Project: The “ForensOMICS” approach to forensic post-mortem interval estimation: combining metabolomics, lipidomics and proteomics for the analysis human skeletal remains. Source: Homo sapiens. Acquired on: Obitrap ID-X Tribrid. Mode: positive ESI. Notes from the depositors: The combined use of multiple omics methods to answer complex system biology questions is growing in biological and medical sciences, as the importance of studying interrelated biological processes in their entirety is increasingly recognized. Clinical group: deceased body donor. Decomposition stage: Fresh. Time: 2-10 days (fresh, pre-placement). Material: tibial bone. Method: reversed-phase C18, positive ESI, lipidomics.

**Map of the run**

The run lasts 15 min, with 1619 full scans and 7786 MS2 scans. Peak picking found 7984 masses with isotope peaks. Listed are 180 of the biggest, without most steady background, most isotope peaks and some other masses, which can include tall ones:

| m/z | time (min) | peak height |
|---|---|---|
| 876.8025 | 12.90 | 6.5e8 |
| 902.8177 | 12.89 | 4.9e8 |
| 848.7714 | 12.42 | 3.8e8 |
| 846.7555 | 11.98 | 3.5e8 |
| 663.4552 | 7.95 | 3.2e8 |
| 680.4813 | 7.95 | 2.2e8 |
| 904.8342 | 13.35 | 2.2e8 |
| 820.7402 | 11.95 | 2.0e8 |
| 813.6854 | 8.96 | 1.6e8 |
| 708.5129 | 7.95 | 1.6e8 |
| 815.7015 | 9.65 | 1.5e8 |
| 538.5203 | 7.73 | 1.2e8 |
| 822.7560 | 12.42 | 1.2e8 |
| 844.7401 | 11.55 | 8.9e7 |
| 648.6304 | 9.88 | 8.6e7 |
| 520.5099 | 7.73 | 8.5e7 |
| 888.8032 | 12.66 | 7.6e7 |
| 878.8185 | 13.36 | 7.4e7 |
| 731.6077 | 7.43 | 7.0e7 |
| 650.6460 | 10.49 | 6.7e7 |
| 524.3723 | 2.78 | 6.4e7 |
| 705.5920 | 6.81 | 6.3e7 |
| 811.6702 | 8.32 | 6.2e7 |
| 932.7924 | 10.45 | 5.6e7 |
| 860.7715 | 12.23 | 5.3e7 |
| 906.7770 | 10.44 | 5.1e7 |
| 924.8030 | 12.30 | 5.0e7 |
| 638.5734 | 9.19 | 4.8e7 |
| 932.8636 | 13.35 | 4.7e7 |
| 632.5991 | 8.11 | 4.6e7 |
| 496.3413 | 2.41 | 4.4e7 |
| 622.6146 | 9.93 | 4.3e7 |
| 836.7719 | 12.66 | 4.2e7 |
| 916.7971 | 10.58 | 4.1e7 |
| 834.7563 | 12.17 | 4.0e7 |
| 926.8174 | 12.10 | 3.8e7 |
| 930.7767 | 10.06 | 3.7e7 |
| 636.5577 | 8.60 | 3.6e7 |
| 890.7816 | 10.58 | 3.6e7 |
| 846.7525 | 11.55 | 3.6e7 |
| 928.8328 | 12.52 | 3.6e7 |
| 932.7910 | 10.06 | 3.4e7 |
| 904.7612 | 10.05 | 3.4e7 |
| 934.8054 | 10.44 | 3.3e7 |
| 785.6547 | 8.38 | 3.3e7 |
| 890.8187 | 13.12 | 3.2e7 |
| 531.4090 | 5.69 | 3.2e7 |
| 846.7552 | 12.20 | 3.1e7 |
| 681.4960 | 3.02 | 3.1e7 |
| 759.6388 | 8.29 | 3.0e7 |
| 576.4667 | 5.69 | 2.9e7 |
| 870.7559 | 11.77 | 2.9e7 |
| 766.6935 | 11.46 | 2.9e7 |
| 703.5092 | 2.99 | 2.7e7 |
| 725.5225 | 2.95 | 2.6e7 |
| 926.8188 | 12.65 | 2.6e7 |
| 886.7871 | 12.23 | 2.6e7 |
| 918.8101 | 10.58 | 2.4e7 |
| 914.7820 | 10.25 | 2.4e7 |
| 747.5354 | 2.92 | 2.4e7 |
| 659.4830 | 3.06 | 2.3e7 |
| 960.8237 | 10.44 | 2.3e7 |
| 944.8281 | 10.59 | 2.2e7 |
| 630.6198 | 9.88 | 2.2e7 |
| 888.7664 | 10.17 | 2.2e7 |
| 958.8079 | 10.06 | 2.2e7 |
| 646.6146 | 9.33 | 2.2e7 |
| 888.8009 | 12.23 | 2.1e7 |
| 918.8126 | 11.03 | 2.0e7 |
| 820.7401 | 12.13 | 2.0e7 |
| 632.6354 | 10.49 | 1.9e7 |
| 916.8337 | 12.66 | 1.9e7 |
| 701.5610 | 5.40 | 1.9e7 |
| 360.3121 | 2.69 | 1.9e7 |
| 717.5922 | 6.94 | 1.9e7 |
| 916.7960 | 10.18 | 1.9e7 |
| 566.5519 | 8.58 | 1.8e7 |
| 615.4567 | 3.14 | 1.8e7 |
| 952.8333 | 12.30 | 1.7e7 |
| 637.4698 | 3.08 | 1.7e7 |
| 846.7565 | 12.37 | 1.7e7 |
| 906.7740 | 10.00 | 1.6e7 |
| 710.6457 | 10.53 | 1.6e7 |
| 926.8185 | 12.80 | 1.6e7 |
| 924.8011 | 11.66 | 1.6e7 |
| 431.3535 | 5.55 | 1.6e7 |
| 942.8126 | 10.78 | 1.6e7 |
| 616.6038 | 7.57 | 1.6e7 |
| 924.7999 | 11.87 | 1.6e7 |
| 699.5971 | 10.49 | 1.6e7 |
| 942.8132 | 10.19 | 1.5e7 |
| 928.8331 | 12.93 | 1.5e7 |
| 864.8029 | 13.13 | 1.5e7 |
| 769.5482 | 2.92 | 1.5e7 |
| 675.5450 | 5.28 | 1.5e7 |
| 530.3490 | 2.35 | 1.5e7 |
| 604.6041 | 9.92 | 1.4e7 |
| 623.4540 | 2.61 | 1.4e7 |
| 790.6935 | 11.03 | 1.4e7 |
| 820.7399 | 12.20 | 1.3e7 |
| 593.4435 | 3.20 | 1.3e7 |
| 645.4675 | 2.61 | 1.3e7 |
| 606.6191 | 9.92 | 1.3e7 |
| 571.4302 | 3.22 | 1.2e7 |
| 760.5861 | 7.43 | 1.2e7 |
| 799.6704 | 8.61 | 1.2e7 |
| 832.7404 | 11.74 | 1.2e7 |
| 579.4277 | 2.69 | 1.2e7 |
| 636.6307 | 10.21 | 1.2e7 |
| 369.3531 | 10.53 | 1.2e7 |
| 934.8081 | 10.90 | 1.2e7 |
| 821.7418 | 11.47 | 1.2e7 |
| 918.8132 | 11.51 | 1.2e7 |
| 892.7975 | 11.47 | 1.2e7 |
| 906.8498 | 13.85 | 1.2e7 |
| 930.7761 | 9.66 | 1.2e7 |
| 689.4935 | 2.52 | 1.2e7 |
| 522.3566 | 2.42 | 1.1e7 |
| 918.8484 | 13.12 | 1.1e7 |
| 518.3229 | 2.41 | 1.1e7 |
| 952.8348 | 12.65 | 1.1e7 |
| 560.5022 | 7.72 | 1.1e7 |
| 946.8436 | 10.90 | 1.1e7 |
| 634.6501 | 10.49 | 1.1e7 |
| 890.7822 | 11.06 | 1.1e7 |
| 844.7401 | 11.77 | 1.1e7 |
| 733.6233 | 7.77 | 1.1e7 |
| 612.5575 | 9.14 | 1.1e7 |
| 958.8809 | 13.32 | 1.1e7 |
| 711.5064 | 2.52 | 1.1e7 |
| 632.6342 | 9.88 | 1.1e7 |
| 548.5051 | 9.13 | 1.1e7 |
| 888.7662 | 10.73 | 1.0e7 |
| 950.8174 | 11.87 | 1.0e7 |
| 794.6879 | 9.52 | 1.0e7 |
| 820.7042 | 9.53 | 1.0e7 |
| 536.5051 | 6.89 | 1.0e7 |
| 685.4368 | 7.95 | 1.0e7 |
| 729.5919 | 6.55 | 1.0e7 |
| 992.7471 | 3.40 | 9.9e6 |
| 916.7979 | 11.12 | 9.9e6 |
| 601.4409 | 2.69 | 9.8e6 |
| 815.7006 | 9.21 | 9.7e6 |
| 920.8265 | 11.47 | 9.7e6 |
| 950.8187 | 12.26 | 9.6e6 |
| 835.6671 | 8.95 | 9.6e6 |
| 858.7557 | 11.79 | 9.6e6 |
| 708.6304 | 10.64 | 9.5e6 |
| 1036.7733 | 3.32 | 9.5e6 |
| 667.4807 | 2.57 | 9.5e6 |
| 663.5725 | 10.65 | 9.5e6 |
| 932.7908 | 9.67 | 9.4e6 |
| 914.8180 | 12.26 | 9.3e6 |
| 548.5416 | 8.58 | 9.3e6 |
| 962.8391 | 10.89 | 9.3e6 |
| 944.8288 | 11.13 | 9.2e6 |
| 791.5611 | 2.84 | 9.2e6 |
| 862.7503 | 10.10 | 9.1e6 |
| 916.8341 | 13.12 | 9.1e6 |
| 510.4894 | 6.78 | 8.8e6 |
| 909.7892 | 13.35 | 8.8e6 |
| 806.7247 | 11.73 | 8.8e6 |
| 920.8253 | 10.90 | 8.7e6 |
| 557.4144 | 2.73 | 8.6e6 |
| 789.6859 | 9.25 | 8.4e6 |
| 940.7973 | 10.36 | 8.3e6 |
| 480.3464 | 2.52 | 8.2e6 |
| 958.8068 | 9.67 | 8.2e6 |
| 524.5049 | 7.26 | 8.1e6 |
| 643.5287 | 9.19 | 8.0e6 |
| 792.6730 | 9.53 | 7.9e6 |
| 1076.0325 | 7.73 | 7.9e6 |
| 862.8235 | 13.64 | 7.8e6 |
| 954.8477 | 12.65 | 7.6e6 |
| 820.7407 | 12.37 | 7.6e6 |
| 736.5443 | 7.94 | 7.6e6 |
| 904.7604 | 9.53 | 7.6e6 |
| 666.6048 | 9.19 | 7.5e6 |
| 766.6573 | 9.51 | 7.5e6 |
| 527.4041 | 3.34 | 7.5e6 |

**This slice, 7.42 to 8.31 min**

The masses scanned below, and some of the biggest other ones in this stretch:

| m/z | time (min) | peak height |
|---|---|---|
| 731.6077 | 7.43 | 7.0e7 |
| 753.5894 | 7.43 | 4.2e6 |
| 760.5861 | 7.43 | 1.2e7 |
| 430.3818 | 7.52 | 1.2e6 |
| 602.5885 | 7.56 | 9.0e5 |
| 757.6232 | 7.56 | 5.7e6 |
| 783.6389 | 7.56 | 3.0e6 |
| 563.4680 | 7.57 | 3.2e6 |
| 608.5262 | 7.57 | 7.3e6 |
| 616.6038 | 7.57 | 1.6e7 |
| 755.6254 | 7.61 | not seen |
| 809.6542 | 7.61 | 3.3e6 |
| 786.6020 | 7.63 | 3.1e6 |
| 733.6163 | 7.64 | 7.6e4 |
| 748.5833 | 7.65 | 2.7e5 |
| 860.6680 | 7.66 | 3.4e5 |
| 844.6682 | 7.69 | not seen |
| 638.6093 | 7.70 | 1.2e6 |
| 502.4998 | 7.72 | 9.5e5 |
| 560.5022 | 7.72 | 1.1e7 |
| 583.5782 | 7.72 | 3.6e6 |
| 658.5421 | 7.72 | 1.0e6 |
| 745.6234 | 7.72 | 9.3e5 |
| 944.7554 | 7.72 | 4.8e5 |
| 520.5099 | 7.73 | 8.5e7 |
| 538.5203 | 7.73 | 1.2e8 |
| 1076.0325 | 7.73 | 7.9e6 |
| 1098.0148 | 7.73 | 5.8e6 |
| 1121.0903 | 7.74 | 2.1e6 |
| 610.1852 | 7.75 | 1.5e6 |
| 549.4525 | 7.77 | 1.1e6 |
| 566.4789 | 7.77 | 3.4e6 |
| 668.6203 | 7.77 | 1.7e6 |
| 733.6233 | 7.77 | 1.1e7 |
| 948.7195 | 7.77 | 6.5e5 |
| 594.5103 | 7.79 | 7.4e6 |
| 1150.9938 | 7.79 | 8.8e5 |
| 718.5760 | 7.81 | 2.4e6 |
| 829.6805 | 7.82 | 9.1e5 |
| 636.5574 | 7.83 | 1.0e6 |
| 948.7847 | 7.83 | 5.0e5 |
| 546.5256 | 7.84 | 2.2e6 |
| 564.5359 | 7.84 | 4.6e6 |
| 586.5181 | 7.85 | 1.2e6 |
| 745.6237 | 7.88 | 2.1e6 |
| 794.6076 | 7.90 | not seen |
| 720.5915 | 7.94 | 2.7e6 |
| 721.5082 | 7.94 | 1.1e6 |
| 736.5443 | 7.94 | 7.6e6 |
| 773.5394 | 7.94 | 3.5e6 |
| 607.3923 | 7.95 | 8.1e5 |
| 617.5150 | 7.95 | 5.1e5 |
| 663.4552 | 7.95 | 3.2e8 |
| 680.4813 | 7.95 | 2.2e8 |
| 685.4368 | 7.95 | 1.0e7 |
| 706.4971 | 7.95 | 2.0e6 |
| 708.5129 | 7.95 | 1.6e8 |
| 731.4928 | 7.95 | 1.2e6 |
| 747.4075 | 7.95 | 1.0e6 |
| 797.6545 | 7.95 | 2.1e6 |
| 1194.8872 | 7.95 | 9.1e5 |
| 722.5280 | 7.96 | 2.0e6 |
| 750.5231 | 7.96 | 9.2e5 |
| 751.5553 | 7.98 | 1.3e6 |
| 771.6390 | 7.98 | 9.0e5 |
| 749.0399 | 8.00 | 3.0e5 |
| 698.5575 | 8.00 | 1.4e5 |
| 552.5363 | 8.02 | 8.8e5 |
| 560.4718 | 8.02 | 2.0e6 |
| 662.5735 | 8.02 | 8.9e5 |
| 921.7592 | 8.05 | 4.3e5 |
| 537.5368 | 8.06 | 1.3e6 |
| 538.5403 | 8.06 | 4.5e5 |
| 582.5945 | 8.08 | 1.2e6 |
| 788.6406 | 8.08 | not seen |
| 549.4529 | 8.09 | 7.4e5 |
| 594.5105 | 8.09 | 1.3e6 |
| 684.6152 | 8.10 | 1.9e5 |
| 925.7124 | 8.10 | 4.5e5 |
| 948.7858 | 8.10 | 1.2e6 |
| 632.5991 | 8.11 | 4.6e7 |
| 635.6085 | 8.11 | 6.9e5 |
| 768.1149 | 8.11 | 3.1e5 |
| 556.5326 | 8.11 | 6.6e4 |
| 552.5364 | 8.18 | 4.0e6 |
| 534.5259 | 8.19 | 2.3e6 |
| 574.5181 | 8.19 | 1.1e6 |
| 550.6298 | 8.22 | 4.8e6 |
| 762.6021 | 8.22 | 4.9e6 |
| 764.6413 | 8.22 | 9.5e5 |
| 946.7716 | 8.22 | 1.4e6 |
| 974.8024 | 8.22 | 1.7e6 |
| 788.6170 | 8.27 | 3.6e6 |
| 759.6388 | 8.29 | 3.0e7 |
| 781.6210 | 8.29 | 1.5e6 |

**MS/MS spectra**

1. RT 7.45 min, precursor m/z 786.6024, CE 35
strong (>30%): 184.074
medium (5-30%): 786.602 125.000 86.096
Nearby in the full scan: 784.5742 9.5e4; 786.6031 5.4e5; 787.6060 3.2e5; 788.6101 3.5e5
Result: Ion formula C44H85NO8P+; adduct and structure open. Class: Glycerophospholipids.
Assigned peaks: 786.602 precursor; 184.074 C5H15NO4P+; 125.000 C2H6O4P+; 86.096 C5H12N+

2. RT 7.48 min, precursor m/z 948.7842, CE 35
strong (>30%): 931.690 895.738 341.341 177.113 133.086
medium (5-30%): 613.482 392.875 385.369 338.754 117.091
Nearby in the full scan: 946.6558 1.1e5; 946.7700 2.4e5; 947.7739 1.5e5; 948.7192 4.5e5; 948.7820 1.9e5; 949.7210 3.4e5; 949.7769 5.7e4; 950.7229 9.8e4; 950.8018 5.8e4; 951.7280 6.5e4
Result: Fragments with one fitting formula: 117.091 C6H13O2+. The spectrum may be mixed.

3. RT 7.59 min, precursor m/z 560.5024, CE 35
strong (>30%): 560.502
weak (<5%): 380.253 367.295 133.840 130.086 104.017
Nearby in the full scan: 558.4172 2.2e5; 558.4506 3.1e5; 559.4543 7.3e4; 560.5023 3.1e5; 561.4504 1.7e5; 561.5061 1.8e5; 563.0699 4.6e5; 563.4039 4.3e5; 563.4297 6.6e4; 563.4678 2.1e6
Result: Ion formula C34H67NNaO3+; adduct and structure open. This ion alone may not settle the call.

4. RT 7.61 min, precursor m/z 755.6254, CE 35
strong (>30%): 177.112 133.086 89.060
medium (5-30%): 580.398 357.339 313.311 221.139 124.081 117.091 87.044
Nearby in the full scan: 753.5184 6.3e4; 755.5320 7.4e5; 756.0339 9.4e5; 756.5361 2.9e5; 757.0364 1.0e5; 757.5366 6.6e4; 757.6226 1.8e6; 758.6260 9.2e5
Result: Tentative composition C44H84NO8+. What was isolated is the M+1 isotope of that ion.

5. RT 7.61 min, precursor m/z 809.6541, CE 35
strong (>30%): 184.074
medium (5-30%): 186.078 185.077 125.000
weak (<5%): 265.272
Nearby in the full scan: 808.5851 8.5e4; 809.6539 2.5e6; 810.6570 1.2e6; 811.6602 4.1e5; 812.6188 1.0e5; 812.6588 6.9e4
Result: Ion formula C47H90N2O6P+; adduct and structure open. Class: Sphingolipids. A better scan would help confirm this.
Assigned peaks: 184.074 C5H15NO4P+; 125.000 C2H6O4P+

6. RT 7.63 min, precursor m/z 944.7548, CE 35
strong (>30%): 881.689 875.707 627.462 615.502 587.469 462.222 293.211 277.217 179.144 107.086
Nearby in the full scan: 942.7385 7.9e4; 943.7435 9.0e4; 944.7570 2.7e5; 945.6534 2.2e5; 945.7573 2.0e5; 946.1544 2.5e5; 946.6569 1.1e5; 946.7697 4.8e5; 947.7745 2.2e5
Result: Ion C57H102NO9+, likely [M+NH4]+ of C57H98O9; structure open. A better scan would help confirm this.
Assigned peaks: 881.689 C55H93O8+; 627.462 C39H63O6+; 587.469 C37H63O5+; 293.211 C18H29O3+; 277.217 C18H29O2+; 179.144 C12H19O+; 107.086 C8H11+

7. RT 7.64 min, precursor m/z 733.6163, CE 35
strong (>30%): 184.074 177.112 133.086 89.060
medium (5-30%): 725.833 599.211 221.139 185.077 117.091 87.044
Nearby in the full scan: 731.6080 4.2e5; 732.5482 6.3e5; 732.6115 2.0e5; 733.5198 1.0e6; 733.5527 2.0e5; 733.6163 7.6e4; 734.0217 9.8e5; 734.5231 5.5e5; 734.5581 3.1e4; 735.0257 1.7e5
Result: Fragments with one fitting formula: 117.091 C6H13O2+, 89.060 C4H9O2+, 87.044 C4H7O2+. Commonly read as 89.060 (polyethylene glycol unit), though other structures fit. The spectrum may be mixed.

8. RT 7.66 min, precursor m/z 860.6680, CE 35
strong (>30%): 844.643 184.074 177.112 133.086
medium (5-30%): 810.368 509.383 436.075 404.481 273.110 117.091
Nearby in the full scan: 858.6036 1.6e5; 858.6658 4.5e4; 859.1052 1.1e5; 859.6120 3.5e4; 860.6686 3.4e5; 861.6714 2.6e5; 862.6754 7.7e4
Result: Fragments with one fitting formula: 117.091 C6H13O2+.

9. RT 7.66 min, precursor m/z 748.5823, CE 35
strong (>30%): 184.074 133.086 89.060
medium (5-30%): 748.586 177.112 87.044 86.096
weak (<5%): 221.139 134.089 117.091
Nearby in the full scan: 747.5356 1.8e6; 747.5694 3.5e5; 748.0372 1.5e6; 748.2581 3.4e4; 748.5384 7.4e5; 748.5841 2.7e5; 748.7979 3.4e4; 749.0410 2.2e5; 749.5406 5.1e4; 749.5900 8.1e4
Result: Fragments with one fitting formula: 89.060 C4H9O2+, 87.044 C4H7O2+, 86.096 C5H12N+. Commonly read as 89.060 (polyethylene glycol unit), though other structures fit. The spectrum may be mixed.

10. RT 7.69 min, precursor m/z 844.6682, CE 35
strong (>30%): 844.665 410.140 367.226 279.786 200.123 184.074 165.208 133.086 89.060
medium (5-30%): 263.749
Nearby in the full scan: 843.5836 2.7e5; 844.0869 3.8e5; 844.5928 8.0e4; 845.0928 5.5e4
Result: Fragments with one fitting formula: 89.060 C4H9O2+. Commonly read as 89.060 (polyethylene glycol unit), though other structures fit.

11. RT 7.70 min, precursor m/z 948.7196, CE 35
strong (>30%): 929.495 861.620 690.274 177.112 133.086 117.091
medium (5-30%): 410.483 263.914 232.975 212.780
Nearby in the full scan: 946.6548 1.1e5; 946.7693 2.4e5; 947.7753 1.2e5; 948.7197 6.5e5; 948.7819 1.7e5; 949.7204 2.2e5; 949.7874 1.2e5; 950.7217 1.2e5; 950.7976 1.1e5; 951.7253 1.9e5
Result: Fragments with one fitting formula: 117.091 C6H13O2+.

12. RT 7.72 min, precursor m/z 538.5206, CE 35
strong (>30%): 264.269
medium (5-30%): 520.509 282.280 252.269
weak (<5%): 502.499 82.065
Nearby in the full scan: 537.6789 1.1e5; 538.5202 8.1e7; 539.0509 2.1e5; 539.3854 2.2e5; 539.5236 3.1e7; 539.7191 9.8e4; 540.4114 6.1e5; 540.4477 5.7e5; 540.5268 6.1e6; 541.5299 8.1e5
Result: Elutes with scan 3, and the two masses fit one molecule, C34H67NO3, as [M+Na]+ there and [M+H]+ here. [M+H]+ of Cer 18:1;O2/16:0, C34H67NO3 (rule-based lipid annotation).
Assigned peaks: 520.509 C34H66NO2+ loss of H2O; 282.280 C18H36NO+; 264.269 C18H34N+; 252.269 C17H34N+

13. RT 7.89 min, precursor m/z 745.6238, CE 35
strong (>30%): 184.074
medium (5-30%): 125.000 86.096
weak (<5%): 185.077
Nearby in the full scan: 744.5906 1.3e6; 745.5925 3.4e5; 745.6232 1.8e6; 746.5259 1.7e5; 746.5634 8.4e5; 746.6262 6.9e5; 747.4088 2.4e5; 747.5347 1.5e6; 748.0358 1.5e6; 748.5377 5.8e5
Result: Fragments are those of a sphingomyelin. Mass fits SM 37:1;O2, C42H85N2O6P, as [M+H]+. Sum composition; the individual chains are not resolved.
Assigned peaks: 184.074 C5H15NO4P+; 125.000 C2H6O4P+; 86.096 C5H12N+

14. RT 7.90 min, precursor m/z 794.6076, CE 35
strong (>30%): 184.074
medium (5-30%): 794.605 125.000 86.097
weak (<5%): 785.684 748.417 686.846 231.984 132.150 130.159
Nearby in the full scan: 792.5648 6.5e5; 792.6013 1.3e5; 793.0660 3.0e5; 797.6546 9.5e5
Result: Lipid: PC O-38:5 (C46H84NO7P, [M+H]+). Sum composition; the individual chains are not resolved.
Assigned peaks: 794.605 precursor; 184.074 C5H15NO4P+; 125.000 C2H6O4P+; 86.097 C5H12N+

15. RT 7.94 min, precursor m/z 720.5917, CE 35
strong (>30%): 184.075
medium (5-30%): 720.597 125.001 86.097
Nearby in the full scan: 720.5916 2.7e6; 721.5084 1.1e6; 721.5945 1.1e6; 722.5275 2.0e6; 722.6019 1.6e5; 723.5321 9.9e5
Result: Ion formula C40H83NO7P+; adduct and structure open. Class: Glycerophospholipids.
Assigned peaks: 720.597 precursor; 184.075 C12H10NO+; 125.001 C2H6O4P+; 86.097 C5H12N+

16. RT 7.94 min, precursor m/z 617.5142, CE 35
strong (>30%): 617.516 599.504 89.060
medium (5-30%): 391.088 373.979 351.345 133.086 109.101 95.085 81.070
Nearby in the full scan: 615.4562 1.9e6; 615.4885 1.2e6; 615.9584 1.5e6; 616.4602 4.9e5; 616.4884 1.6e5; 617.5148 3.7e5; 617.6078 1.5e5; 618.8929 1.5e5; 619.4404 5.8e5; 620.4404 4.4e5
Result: Ion formula C39H69O5+; adduct and structure open.
Assigned peaks: 617.516 precursor; 599.504 C39H67O4+ loss of H2O; 109.101 C8H13+; 95.085 C7H11+; 81.070 C6H9+

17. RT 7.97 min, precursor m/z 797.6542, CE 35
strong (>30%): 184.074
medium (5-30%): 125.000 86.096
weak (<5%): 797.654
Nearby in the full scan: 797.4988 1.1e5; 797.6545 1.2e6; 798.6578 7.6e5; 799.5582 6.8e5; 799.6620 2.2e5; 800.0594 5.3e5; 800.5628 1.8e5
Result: [M+H]+ of SM 41:3;O2, C46H89N2O6P.
Assigned peaks: 797.654 precursor; 184.074 C5H15NO4P+; 125.000 C2H6O4P+; 86.096 C5H12N+

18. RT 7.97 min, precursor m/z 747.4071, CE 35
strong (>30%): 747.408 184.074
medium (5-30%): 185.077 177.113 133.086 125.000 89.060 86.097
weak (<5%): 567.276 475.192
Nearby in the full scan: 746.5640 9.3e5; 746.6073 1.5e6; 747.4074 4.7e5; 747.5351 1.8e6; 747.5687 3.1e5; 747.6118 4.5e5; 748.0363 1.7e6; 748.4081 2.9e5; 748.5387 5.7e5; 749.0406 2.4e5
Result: Fragments with one fitting formula: 89.060 C4H9O2+, 86.097 C5H12N+. Commonly read as 89.060 (polyethylene glycol unit), though other structures fit. The spectrum may be mixed.

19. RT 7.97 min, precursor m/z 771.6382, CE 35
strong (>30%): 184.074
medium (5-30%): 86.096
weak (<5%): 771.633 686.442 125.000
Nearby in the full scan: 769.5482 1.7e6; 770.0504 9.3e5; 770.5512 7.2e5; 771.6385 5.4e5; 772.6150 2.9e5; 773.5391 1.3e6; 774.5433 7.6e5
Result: SM 39:2;O2, C44H87N2O6P, [M+H]+; sphingomyelin by its class-specific fragments.
Assigned peaks: 771.633 precursor; 184.074 C5H15NO4P+; 125.000 C2H6O4P+; 86.096 C5H12N+

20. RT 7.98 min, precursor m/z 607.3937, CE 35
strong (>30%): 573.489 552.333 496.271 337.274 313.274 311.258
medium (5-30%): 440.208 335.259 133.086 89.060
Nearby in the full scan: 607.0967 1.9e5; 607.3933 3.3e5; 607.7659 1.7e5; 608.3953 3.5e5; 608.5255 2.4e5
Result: Fragments with one fitting formula: 89.060 C4H9O2+. Commonly read as 89.060 (polyethylene glycol unit), though other structures fit. The spectrum may be mixed.

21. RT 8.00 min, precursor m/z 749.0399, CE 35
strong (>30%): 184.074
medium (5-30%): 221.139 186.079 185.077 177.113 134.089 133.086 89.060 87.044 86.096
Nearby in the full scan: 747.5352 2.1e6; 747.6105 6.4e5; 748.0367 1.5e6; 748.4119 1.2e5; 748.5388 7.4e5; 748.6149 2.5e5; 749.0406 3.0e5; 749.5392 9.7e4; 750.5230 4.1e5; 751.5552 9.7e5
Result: Fragments with one fitting formula: 89.060 C4H9O2+, 87.044 C4H7O2+, 86.096 C5H12N+. Commonly read as 89.060 (polyethylene glycol unit), though other structures fit. The spectrum may be mixed.

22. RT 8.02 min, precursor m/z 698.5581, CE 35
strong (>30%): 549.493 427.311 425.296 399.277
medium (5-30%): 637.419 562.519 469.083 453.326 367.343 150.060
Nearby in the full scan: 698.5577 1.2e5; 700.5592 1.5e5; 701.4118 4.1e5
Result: Tentative composition C40H76NO8+. A better scan would help confirm this.

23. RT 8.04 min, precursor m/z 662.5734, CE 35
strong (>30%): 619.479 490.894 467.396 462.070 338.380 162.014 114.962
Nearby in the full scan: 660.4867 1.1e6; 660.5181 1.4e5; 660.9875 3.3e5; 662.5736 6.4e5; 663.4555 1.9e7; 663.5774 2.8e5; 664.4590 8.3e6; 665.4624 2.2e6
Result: Ion formula C41H76NO5+; adduct and structure open. A better scan would help confirm this. Some main peaks are unassigned, so the spectrum may be mixed.

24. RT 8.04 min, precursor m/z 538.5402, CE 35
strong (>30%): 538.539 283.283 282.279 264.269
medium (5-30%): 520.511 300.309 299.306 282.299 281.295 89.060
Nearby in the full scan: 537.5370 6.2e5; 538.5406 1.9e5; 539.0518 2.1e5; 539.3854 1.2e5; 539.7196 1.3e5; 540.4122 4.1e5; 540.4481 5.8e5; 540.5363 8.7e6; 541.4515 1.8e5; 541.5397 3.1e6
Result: Tentatively N-[2-(hexadecanoylamino)ethyl]hexadecanamide, CCCCCCCCCCCCCCCC(=O)NCCNC(=O)CCCCCCCCCCCCCCC or a related isomer (C34H68N2O2, [M+H]+). What was isolated is the M+1 isotope of that ion. The spectrum may be mixed.

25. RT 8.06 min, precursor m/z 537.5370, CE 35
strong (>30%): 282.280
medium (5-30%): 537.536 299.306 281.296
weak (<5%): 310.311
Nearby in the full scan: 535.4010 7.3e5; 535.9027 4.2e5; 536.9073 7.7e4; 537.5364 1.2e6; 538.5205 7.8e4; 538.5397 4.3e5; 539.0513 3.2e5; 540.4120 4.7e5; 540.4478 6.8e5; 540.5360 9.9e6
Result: Ion formula C34H69N2O2+; adduct and structure open. Class: Fatty Acyls.
Assigned peaks: 537.536 precursor; 299.306 C18H39N2O+; 282.280 C18H36NO+; 281.296 C18H37N2+

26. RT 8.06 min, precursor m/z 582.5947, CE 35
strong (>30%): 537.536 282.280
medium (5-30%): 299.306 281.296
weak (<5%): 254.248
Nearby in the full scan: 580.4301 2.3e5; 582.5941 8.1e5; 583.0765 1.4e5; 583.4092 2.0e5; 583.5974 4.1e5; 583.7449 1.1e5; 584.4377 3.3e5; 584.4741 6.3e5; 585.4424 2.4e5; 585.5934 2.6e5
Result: Tentatively N-[2-(hexadecanoylamino)ethyl]octadecanamide, CCCCCCCCCCCCCCCCCC(=O)NCCNC(=O)CCCCCCCCCCCCCCC or a related isomer (C36H72N2O2, [M+NH4]+).
Assigned peaks: 537.536 C34H69N2O2+ loss of C2H7N; 299.306 C18H39N2O+; 282.280 C18H36NO+; 281.296 C18H37N2+

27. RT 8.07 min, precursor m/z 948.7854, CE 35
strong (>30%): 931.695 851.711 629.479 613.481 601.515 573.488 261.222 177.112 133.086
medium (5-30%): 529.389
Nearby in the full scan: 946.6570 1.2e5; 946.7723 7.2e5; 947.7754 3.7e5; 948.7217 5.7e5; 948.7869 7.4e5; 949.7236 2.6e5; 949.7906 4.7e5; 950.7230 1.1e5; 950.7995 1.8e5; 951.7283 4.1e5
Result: Unassigned.

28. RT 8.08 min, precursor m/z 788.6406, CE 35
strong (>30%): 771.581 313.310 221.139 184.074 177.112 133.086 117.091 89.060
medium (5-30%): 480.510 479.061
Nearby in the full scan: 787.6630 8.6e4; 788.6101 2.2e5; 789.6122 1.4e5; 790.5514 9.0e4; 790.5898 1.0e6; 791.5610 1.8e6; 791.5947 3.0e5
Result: Fragments with one fitting formula: 117.091 C6H13O2+, 89.060 C4H9O2+. Commonly read as 89.060 (polyethylene glycol unit), though other structures fit.

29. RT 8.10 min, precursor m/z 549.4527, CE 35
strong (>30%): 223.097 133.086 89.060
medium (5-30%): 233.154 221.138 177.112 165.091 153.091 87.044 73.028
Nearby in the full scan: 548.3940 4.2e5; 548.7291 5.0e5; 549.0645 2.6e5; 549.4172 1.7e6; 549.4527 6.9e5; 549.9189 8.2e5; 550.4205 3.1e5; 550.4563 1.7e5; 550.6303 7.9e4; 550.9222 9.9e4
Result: Fragments with one fitting formula: 89.060 C4H9O2+, 87.044 C4H7O2+, 73.028 C3H5O2+. Commonly read as 89.060 (polyethylene glycol unit), though other structures fit. The spectrum may be mixed.

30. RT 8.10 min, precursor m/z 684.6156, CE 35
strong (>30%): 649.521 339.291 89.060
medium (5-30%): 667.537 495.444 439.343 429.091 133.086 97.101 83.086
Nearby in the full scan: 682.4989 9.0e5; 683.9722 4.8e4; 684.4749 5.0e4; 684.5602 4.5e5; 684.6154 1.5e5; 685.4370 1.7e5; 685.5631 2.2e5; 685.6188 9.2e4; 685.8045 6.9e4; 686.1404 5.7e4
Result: Ion C41H82NO6+, likely [M+NH4]+ of C41H78O6; structure open. A better scan would help confirm this. The spectrum may be mixed.
Assigned peaks: 339.291 C21H39O3+; 97.101 C7H13+; 83.086 C6H11+

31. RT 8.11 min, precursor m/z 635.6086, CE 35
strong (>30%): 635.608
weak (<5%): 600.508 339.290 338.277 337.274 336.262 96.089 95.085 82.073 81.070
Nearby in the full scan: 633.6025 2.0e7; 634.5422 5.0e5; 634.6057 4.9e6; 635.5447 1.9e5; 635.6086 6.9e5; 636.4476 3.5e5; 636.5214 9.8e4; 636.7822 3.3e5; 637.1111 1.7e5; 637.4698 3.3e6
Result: Fragments with one fitting formula: 95.085 C7H11+, 81.070 C6H9+.

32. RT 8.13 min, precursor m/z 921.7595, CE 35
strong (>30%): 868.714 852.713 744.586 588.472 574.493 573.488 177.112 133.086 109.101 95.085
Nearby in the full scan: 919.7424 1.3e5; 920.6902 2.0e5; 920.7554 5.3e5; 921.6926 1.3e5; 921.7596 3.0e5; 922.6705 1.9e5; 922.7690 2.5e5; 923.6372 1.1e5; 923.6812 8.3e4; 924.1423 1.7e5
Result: Tentative composition C55H102NO9+. What was isolated is the M+1 isotope of that ion.

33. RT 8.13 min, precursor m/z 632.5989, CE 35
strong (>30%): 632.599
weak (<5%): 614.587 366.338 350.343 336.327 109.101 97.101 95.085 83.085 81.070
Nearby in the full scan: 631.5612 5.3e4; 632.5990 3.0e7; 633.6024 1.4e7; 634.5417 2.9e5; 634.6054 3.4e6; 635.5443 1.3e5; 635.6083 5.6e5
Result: Ion formula C41H78NO3+; adduct and structure open.
Assigned peaks: 632.599 precursor; 614.587 C41H76NO2+ loss of H2O; 366.338 C23H44NO2+; 350.343 C23H44NO+; 336.327 C22H42NO+; 109.101 C8H13+; 97.101 C7H13+; 95.085 C7H11+; 83.085 C6H11+; 81.070 C6H9+

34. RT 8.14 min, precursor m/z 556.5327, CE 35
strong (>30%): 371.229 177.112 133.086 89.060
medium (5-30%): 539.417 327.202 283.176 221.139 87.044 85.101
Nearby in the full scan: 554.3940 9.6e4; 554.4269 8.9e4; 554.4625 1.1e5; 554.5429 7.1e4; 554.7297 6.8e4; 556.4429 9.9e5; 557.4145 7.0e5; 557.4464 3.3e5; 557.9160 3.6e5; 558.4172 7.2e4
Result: Tentative composition C34H70NO4+.
Assigned peaks: 87.044 C4H7O2+; 85.101 C6H13+

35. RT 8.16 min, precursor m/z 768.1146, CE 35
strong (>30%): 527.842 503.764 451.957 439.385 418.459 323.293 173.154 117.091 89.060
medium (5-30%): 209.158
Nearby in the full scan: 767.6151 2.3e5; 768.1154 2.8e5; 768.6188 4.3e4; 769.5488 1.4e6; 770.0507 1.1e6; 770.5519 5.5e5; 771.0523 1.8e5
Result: Fragments with one fitting formula: 173.154 C10H21O2+, 117.091 C6H13O2+, 89.060 C4H9O2+. Commonly read as 89.060 (polyethylene glycol unit), though other structures fit. The spectrum may be mixed.

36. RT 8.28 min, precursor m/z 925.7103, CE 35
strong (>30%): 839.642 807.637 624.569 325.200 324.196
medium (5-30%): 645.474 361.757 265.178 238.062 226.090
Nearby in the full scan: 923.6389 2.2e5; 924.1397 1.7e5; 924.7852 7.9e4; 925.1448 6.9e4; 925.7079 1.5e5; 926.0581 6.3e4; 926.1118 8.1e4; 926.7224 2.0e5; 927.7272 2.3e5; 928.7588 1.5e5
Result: Tentative composition C55H98NaO9+. This ion alone may not settle the call. The spectrum may be mixed.

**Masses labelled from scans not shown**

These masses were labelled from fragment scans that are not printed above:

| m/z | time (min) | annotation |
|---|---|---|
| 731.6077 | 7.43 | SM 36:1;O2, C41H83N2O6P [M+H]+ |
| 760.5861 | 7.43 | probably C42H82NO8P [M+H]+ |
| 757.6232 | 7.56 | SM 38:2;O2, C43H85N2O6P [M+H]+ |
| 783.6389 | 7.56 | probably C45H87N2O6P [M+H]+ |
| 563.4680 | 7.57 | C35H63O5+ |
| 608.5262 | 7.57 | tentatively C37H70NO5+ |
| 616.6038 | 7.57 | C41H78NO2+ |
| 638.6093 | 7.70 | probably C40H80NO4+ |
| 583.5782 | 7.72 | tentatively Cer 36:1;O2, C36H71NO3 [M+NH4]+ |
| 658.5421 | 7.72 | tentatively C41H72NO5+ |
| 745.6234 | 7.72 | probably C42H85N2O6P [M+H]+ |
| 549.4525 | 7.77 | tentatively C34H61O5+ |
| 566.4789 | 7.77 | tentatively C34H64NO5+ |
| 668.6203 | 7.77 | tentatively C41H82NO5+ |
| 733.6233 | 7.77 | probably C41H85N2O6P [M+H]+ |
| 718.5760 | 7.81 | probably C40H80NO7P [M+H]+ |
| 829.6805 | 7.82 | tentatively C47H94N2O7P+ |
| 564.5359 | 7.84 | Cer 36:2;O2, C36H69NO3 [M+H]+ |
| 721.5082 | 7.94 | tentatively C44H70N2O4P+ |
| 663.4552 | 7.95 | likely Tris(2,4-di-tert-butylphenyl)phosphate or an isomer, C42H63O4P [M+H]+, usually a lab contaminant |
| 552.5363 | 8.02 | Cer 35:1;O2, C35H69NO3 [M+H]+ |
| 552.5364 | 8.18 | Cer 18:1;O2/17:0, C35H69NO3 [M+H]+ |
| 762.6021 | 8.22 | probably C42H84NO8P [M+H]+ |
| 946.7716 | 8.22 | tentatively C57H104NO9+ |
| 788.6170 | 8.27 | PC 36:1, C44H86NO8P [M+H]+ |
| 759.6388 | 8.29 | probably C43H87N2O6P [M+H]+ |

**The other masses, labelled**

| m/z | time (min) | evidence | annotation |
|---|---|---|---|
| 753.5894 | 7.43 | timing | probably [M+Na]+ of the molecule that gives 731.6077 (SM 36:1;O2) |
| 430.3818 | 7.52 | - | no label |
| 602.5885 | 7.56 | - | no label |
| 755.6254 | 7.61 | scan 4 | perhaps an isotope peak of C44H84NO8+ (not in the survey scan, so doubtful) |
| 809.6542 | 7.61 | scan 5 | probably C47H90N2O6P+ |
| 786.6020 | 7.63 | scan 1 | C44H85NO8P+ |
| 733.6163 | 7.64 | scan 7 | no label |
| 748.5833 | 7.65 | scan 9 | no label |
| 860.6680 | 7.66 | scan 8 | no label |
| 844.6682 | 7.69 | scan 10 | no label |
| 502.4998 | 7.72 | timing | probably [M+H-2H2O]+ of the molecule that gives 538.5203 (Cer 18:1;O2/16:0) |
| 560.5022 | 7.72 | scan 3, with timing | probably [M+Na]+ of the molecule that gives 538.5203 (Cer 18:1;O2/16:0) |
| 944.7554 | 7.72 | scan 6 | probably C57H98O9 [M+NH4]+ |
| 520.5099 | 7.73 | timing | probably [M+H-H2O]+ of the molecule that gives 538.5203 (Cer 18:1;O2/16:0) |
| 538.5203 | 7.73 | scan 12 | Cer 18:1;O2/16:0, C34H67NO3 [M+H]+ |
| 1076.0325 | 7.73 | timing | probably [2M+H]+ of the molecule that gives 538.5203 (Cer 18:1;O2/16:0) |
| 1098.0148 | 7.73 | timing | probably [2M+Na]+ of the molecule that gives 538.5203 (Cer 18:1;O2/16:0) |
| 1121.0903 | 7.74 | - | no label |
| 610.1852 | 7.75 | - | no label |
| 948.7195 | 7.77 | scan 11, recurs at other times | no label (perhaps background, or a peak's tail) |
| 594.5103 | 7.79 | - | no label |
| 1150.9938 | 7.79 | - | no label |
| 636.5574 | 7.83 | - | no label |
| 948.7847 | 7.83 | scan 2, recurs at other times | no label (perhaps background, or a peak's tail) |
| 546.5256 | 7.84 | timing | probably [M+H-H2O]+ of the molecule that gives 564.5359 (Cer 36:2;O2) |
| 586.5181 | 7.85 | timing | probably [M+Na]+ of the molecule that gives 564.5359 (Cer 36:2;O2) |
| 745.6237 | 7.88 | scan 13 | SM 37:1;O2, C42H85N2O6P [M+H]+ |
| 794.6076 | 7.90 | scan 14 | PC O-38:5, C46H84NO7P [M+H]+ (not in the survey scan, so doubtful) |
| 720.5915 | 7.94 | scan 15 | C40H83NO7P+ |
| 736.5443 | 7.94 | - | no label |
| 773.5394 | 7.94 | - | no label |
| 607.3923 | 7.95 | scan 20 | no label |
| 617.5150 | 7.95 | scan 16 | C39H69O5+ |
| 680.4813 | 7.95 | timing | probably [M+NH4]+ of the molecule that gives 663.4552 (likely Tris(2,4-di-tert-butylphenyl)phosphate or an isomer), usually a lab contaminant |
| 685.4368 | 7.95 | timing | probably [M+Na]+ of the molecule that gives 663.4552 (likely Tris(2,4-di-tert-butylphenyl)phosphate or an isomer), usually a lab contaminant |
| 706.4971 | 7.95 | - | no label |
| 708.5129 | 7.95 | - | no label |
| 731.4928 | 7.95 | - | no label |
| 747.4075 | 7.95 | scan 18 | no label |
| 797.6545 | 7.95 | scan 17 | SM 41:3;O2, C46H89N2O6P [M+H]+ |
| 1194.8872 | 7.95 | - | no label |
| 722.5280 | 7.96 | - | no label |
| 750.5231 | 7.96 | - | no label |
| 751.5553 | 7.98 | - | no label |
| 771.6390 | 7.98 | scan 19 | SM 39:2;O2, C44H87N2O6P [M+H]+ |
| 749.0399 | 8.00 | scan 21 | no label |
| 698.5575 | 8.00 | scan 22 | tentatively C40H76NO8+ |
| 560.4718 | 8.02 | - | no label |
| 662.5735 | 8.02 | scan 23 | probably C41H76NO5+ (the spectrum may be mixed) |
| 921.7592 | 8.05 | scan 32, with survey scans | probably an isotope peak of 920.7557 |
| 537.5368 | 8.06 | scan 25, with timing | C34H69N2O2+, probably an in-source fragment of the molecule that gives 582.5945 (tentatively N-[2-(hexadecanoylamino)ethyl]octadecanamide or an isomer), usually a lab contaminant |
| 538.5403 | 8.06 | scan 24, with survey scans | probably an isotope peak of 537.5368 |
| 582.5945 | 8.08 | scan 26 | tentatively N-[2-(hexadecanoylamino)ethyl]octadecanamide or an isomer, C36H72N2O2 [M+NH4]+, usually a lab contaminant |
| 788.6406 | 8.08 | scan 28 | no label |
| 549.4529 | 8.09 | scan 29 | no label |
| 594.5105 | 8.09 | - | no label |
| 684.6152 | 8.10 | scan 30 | probably C41H78O6 [M+NH4]+ (the spectrum may be mixed) |
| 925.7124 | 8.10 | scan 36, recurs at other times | tentatively C55H98NaO9+ (the spectrum may be mixed) (perhaps background, or a peak's tail) |
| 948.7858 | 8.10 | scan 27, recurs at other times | no label (perhaps background, or a peak's tail) |
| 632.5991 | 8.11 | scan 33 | C41H78NO3+ |
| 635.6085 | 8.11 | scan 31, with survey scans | probably an isotope peak of 632.5991 |
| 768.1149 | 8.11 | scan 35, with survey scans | probably an isotope peak of 767.6139 |
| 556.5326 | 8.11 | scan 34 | tentatively C34H70NO4+ |
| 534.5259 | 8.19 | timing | probably [M+H-H2O]+ of the molecule that gives 552.5364 (Cer 18:1;O2/17:0) |
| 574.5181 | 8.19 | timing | probably [M+Na]+ of the molecule that gives 552.5364 (Cer 18:1;O2/17:0) |
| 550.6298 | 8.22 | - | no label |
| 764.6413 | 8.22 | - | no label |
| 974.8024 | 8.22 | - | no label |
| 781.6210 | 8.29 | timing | probably [M+Na]+ of the molecule that gives 759.6388 (C43H87N2O6P) |

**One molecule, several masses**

- At 7.43 min, 2 masses probably come from one molecule, SM 36:1;O2 (C41H83N2O6P): 731.6077 [M+H]+ and 753.5894 [M+Na]+.
- At 7.73 min, 6 masses probably come from one molecule, Cer 18:1;O2/16:0 (C34H67NO3): 538.5203 [M+H]+, 560.5022 [M+Na]+, 520.5099 [M+H-H2O]+, 502.4998 [M+H-2H2O]+, 1076.0325 [2M+H]+ and 1098.0148 [2M+Na]+.
- At 7.84 min, 3 masses probably come from one molecule, Cer 36:2;O2 (C36H69NO3): 564.5359 [M+H]+, 586.5181 [M+Na]+ and 546.5256 [M+H-H2O]+.
- At 7.95 min, 3 masses probably come from one molecule, likely Tris(2,4-di-tert-butylphenyl)phosphate or an isomer (C42H63O4P), usually a lab contaminant: 663.4552 [M+H]+, 685.4368 [M+Na]+ and 680.4813 [M+NH4]+.
- At 8.08 min, 2 masses probably come from one molecule, tentatively N-[2-(hexadecanoylamino)ethyl]octadecanamide or an isomer (C36H72N2O2), usually a lab contaminant: 582.5945 [M+NH4]+ and 537.5368 fragment.
- At 8.18 min, 3 masses probably come from one molecule, Cer 18:1;O2/17:0 (C35H69NO3): 552.5364 [M+H]+, 574.5181 [M+Na]+ and 534.5259 [M+H-H2O]+.
- At 8.29 min, 2 masses probably come from one molecule, C43H87N2O6P: 759.6388 [M+H]+ and 781.6210 [M+Na]+.